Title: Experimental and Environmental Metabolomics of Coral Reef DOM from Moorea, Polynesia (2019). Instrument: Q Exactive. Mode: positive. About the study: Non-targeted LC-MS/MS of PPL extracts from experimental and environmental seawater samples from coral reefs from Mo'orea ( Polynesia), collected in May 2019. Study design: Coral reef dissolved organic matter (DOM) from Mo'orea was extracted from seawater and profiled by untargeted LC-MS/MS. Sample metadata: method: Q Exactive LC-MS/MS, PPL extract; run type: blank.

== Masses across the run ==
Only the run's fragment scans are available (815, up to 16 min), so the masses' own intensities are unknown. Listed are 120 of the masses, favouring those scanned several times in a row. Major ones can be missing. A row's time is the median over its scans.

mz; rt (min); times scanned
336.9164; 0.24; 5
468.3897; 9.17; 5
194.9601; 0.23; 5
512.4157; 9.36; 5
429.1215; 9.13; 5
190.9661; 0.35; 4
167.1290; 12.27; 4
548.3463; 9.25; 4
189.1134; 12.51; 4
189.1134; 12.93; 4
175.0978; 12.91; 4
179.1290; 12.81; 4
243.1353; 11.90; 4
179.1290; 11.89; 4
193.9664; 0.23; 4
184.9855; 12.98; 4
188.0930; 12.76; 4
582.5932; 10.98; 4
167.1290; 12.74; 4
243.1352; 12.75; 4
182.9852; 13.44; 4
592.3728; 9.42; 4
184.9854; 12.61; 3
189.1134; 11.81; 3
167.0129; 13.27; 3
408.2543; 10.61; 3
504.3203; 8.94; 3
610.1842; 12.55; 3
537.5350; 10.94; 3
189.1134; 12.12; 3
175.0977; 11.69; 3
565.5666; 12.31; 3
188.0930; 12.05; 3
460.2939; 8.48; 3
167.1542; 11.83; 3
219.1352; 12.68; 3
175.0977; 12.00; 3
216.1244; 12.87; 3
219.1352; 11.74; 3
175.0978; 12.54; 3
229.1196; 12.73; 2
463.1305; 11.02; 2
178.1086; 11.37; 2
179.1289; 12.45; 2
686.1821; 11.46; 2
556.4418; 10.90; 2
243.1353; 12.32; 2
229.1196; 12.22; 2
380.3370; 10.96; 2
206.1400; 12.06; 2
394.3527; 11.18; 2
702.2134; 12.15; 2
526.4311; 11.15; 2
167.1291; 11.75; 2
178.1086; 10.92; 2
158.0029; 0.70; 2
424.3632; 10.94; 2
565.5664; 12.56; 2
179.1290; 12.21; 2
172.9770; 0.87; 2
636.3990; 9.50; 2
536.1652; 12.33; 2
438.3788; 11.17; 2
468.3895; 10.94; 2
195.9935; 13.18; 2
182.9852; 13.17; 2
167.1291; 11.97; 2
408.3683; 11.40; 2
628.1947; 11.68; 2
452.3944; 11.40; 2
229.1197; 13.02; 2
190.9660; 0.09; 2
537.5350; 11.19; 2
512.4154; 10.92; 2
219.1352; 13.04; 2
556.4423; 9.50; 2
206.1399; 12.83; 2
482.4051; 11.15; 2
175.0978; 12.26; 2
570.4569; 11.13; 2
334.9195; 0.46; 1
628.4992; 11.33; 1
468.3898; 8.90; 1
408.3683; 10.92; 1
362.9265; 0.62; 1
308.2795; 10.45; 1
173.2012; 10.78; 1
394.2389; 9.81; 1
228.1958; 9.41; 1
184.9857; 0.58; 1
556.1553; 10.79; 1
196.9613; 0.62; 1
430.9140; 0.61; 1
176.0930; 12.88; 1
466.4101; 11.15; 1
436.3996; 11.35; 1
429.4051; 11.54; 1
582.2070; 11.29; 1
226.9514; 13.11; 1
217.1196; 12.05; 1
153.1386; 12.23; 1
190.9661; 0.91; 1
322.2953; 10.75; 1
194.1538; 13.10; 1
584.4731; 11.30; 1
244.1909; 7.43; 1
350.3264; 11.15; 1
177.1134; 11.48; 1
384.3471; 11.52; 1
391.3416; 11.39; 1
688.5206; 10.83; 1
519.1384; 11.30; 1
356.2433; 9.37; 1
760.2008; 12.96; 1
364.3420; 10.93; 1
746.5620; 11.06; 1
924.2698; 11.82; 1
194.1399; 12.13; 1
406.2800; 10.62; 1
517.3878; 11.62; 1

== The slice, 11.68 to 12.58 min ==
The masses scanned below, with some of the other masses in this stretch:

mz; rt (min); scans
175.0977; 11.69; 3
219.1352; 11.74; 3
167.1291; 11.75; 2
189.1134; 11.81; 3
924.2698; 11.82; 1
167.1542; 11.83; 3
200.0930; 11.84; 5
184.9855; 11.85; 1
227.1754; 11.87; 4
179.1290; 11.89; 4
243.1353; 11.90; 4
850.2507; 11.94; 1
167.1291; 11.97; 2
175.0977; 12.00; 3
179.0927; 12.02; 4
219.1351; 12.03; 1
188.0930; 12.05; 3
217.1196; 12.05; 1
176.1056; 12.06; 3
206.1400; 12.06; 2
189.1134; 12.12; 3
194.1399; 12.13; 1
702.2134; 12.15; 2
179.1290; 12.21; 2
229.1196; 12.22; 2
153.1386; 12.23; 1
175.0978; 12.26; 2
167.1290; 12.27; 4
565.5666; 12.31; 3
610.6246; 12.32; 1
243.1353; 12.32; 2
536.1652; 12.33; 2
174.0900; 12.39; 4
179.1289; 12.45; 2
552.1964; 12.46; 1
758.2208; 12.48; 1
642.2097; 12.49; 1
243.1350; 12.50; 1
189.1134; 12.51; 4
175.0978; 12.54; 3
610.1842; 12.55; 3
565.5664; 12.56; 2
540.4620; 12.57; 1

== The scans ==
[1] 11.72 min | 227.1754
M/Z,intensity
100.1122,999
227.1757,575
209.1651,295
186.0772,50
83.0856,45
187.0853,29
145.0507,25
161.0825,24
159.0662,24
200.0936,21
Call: Tentatively 1,8-diazacyclotetradecane-2,7-dione, O=C1CCCCC(=O)NCCCCCCN1 (C12H22N2O2, [M+H]+).
Peaks:
  m/z 83.0856 C6H11+
  m/z 100.1122 C6H14N+
  m/z 209.1651 C12H21N2O+ (loss of H2O)
  m/z 227.1757 C12H23N2O2+ precursor
Candidates for C12H22N2O2 [M+H]+, with the chance of each:
  1,8-diazacyclotetradecane-2,7-dione, O=C1CCCCC(=O)NCCCCCCN1, p=0.63
  not listed, p=0.37

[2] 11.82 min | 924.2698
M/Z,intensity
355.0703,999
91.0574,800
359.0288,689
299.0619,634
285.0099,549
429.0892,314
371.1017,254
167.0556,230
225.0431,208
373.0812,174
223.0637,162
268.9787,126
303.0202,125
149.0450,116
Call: Likely siloxane background ion.

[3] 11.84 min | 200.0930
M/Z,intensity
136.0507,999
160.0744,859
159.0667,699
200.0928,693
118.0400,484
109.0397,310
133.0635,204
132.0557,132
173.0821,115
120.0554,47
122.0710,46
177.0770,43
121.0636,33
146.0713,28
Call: Ion formula C10H10N5+; adduct and structure open.
Peaks:
  m/z 118.0400 C6H4N3+ (loss of C4H6N2)
  m/z 120.0554 C6H6N3+ (loss of C4H4N2)
  m/z 122.0710 C6H8N3+ (loss of C4H2N2)
  m/z 132.0557 C7H6N3+ (loss of C3H4N2)
  m/z 133.0635 C7H7N3+•
  m/z 159.0667 C8H7N4+ (loss of C2H3N)
  m/z 160.0744 C8H8N4+•
  m/z 173.0821 C9H9N4+ (loss of HCN)
  m/z 200.0928 C10H10N5+ precursor

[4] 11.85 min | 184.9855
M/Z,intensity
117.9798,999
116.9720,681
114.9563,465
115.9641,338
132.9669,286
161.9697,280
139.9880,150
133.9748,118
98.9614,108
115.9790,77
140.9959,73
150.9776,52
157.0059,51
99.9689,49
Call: Likely inorganic or metal-containing ion.

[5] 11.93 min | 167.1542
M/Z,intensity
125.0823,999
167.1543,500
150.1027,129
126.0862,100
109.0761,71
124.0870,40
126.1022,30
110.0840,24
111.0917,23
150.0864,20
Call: Small ions: 109.0761 C6H9N2+.

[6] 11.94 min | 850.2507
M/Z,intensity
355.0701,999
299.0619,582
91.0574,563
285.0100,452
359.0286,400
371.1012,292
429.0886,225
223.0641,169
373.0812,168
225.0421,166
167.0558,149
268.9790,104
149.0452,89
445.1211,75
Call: Likely siloxane background ion.

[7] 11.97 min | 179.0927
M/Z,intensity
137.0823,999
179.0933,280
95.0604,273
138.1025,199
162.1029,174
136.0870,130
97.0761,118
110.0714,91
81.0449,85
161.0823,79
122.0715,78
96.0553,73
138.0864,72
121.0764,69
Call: C8H11N4O+; most likely C8H10N4O as [M+H]+. No structure assigned.
Peaks:
  m/z 81.0449 C4H5N2+ (loss of C4H6N2O)
  m/z 95.0604 C5H7N2+ (loss of C3H4N2O)
  m/z 96.0553 C4H6N3+ (loss of C4H5NO)
  m/z 97.0761 C5H9N2+ (loss of C3H2N2O)
  m/z 110.0714 C5H8N3+ (loss of C3H3NO)
  m/z 121.0764 C7H9N2+ (loss of CH2N2O)
  m/z 122.0715 C6H8N3+ (loss of C2H3NO)
  m/z 136.0870 C7H10N3+ (loss of HNCO)
  m/z 137.0823 C6H9N4+ (loss of C2H2O)
  m/z 161.0823 C8H9N4+ (loss of H2O)
  m/z 179.0933 C8H11N4O+ precursor

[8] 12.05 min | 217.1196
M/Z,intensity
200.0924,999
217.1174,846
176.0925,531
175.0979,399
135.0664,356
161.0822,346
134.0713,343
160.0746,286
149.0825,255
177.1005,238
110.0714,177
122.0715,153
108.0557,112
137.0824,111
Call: Formula candidates: C10H13N6+ 0.80. If C10H13N6+: fragment formulas: 200.0924 C10H10N5+, 176.0925 C8H10N5+, 175.0979 C9H11N4+, 161.0822 C8H9N4+, 149.0825 C7H9N4+, 137.0824 C6H9N4+, 135.0664 C6H7N4+, 134.0713 C7H8N3+, 122.0715 C6H8N3+, 110.0714 C5H8N3+, 108.0557 C5H6N3+. Losses from the precursor: NH3 to 200.0924.

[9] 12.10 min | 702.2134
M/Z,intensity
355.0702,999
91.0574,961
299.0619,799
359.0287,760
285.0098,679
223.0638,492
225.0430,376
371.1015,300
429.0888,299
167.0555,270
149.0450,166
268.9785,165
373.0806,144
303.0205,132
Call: Likely siloxane background ion.

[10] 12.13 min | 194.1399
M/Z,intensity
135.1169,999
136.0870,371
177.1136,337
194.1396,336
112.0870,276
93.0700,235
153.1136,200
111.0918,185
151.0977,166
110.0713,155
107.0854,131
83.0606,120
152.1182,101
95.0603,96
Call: C9H16N5+; most likely C9H15N5 as [M+H]+. No structure assigned.
Peaks:
  m/z 83.0606 C4H7N2+
  m/z 95.0603 C5H7N2+ (loss of C4H9N3)
  m/z 110.0713 C5H8N3+ (loss of C4H8N2)
  m/z 111.0918 C6H11N2+ (loss of C3H5N3)
  m/z 112.0870 C5H10N3+ (loss of C4H6N2)
  m/z 136.0870 C7H10N3+ (loss of C2H6N2)
  m/z 151.0977 C7H11N4+ (loss of C2H5N)
  m/z 152.1182 C8H14N3+ (loss of CH2N2)
  m/z 153.1136 C7H13N4+ (loss of C2H3N)
  m/z 194.1396 C9H16N5+ precursor

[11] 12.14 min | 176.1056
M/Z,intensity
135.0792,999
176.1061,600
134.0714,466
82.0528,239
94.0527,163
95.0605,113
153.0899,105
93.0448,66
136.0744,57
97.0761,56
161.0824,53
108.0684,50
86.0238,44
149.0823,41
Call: Small ions: 161.0824 C8H9N4+, 134.0714 C7H8N3+.

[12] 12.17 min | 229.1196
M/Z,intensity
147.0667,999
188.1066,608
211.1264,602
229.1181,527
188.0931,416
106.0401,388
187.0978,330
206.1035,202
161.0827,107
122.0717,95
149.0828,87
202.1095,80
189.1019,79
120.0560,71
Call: Small ions: 147.0667 C7H7N4+, 106.0401 C5H4N3+.

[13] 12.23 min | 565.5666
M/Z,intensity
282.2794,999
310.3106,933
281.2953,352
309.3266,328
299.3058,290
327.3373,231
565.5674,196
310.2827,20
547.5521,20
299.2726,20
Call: Likely N-[2-(hexadecanoylamino)ethyl]octadecanamide, CCCCCCCCCCCCCCCCCC(=O)NCCNC(=O)CCCCCCCCCCCCCCC or a close isomer (C36H72N2O2, [M+H]+). Likely class: Fatty Acyls.
Peaks:
  m/z 281.2953 C18H37N2+
  m/z 282.2794 C18H36NO+
  m/z 299.3058 C18H39N2O+
  m/z 309.3266 C20H41N2+
  m/z 310.3106 C20H40NO+
  m/z 327.3373 C20H43N2O+
  m/z 565.5674 C36H73N2O2+ precursor

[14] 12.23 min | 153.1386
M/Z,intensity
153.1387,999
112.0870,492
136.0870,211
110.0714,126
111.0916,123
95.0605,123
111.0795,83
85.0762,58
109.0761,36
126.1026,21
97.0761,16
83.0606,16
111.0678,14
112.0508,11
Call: Ion formula C9H17N2+; adduct and structure open. This scan alone may not settle the call.

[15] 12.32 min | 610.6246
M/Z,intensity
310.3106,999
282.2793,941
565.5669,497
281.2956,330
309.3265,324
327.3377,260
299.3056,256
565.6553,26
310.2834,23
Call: Best ion formula, uncertain: C38H80N3O2+. This ion alone may not settle the call.
Peaks:
  m/z 281.2956 C18H37N2+
  m/z 282.2793 C18H36NO+
  m/z 299.3056 C18H39N2O+
  m/z 309.3265 C20H41N2+
  m/z 310.3106 C20H40NO+
  m/z 327.3377 C20H43N2O+
  m/z 565.5669 C36H73N2O2+ (loss of C2H7N)

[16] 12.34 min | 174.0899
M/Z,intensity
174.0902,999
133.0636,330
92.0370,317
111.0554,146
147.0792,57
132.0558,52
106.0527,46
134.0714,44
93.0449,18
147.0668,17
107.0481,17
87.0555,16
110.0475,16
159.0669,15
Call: Losses from the precursor: HCN to 147.0792. Small ions: 147.0668 C7H7N4+, 134.0714 C7H8N3+, 132.0558 C7H6N3+.

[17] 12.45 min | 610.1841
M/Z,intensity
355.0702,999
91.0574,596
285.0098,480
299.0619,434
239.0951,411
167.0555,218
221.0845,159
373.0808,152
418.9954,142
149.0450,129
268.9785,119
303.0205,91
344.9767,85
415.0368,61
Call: Likely siloxane background ion.

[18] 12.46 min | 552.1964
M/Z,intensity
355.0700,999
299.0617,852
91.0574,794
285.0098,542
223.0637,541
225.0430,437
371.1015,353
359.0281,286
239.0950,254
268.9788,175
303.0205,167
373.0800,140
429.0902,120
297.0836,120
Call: Likely siloxane background ion.

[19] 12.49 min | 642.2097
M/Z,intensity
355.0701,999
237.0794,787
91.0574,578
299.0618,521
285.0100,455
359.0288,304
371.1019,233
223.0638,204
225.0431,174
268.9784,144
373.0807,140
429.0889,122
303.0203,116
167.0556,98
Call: Likely siloxane background ion.

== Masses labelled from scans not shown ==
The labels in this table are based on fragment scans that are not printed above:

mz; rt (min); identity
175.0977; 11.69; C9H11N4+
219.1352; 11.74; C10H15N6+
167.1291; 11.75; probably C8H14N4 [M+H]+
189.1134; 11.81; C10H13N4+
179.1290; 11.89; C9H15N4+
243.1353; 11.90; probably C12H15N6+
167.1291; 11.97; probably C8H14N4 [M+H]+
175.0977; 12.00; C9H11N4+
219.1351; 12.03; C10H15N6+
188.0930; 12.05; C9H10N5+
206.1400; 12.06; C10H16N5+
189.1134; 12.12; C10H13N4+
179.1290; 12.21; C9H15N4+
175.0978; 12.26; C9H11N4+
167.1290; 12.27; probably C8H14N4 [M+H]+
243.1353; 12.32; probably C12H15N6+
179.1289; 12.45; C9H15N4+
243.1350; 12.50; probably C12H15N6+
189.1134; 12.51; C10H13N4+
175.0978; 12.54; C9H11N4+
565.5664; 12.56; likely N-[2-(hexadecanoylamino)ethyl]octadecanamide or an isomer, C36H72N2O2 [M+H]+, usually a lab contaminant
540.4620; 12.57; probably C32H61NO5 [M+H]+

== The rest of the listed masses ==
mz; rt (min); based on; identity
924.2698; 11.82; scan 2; probably a siloxane background ion
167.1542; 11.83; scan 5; no label
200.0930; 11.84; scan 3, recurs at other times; C10H10N5+ (perhaps background, or a peak's tail)
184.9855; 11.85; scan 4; probably an inorganic or metal-containing ion
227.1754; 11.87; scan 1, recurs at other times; tentatively 1,8-diazacyclotetradecane-2,7-dione, C12H22N2O2 [M+H]+, usually a lab contaminant (perhaps background, or a peak's tail)
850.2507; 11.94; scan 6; probably a siloxane background ion
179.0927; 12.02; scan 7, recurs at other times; probably C8H10N4O [M+H]+ (perhaps background, or a peak's tail)
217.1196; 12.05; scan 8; no label
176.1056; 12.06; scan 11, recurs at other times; no label (perhaps background, or a peak's tail)
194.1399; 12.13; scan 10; probably C9H15N5 [M+H]+
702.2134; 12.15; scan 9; probably a siloxane background ion
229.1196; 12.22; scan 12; no label
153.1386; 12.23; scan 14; probably C9H17N2+
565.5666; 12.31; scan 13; likely N-[2-(hexadecanoylamino)ethyl]octadecanamide or an isomer, C36H72N2O2 [M+H]+, usually a lab contaminant
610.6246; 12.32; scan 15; tentatively C38H80N3O2+
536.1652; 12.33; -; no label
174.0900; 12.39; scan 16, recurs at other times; no label (perhaps background, or a peak's tail)
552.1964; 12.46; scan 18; probably a siloxane background ion
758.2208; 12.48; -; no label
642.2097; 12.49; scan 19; probably a siloxane background ion
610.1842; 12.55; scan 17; probably a siloxane background ion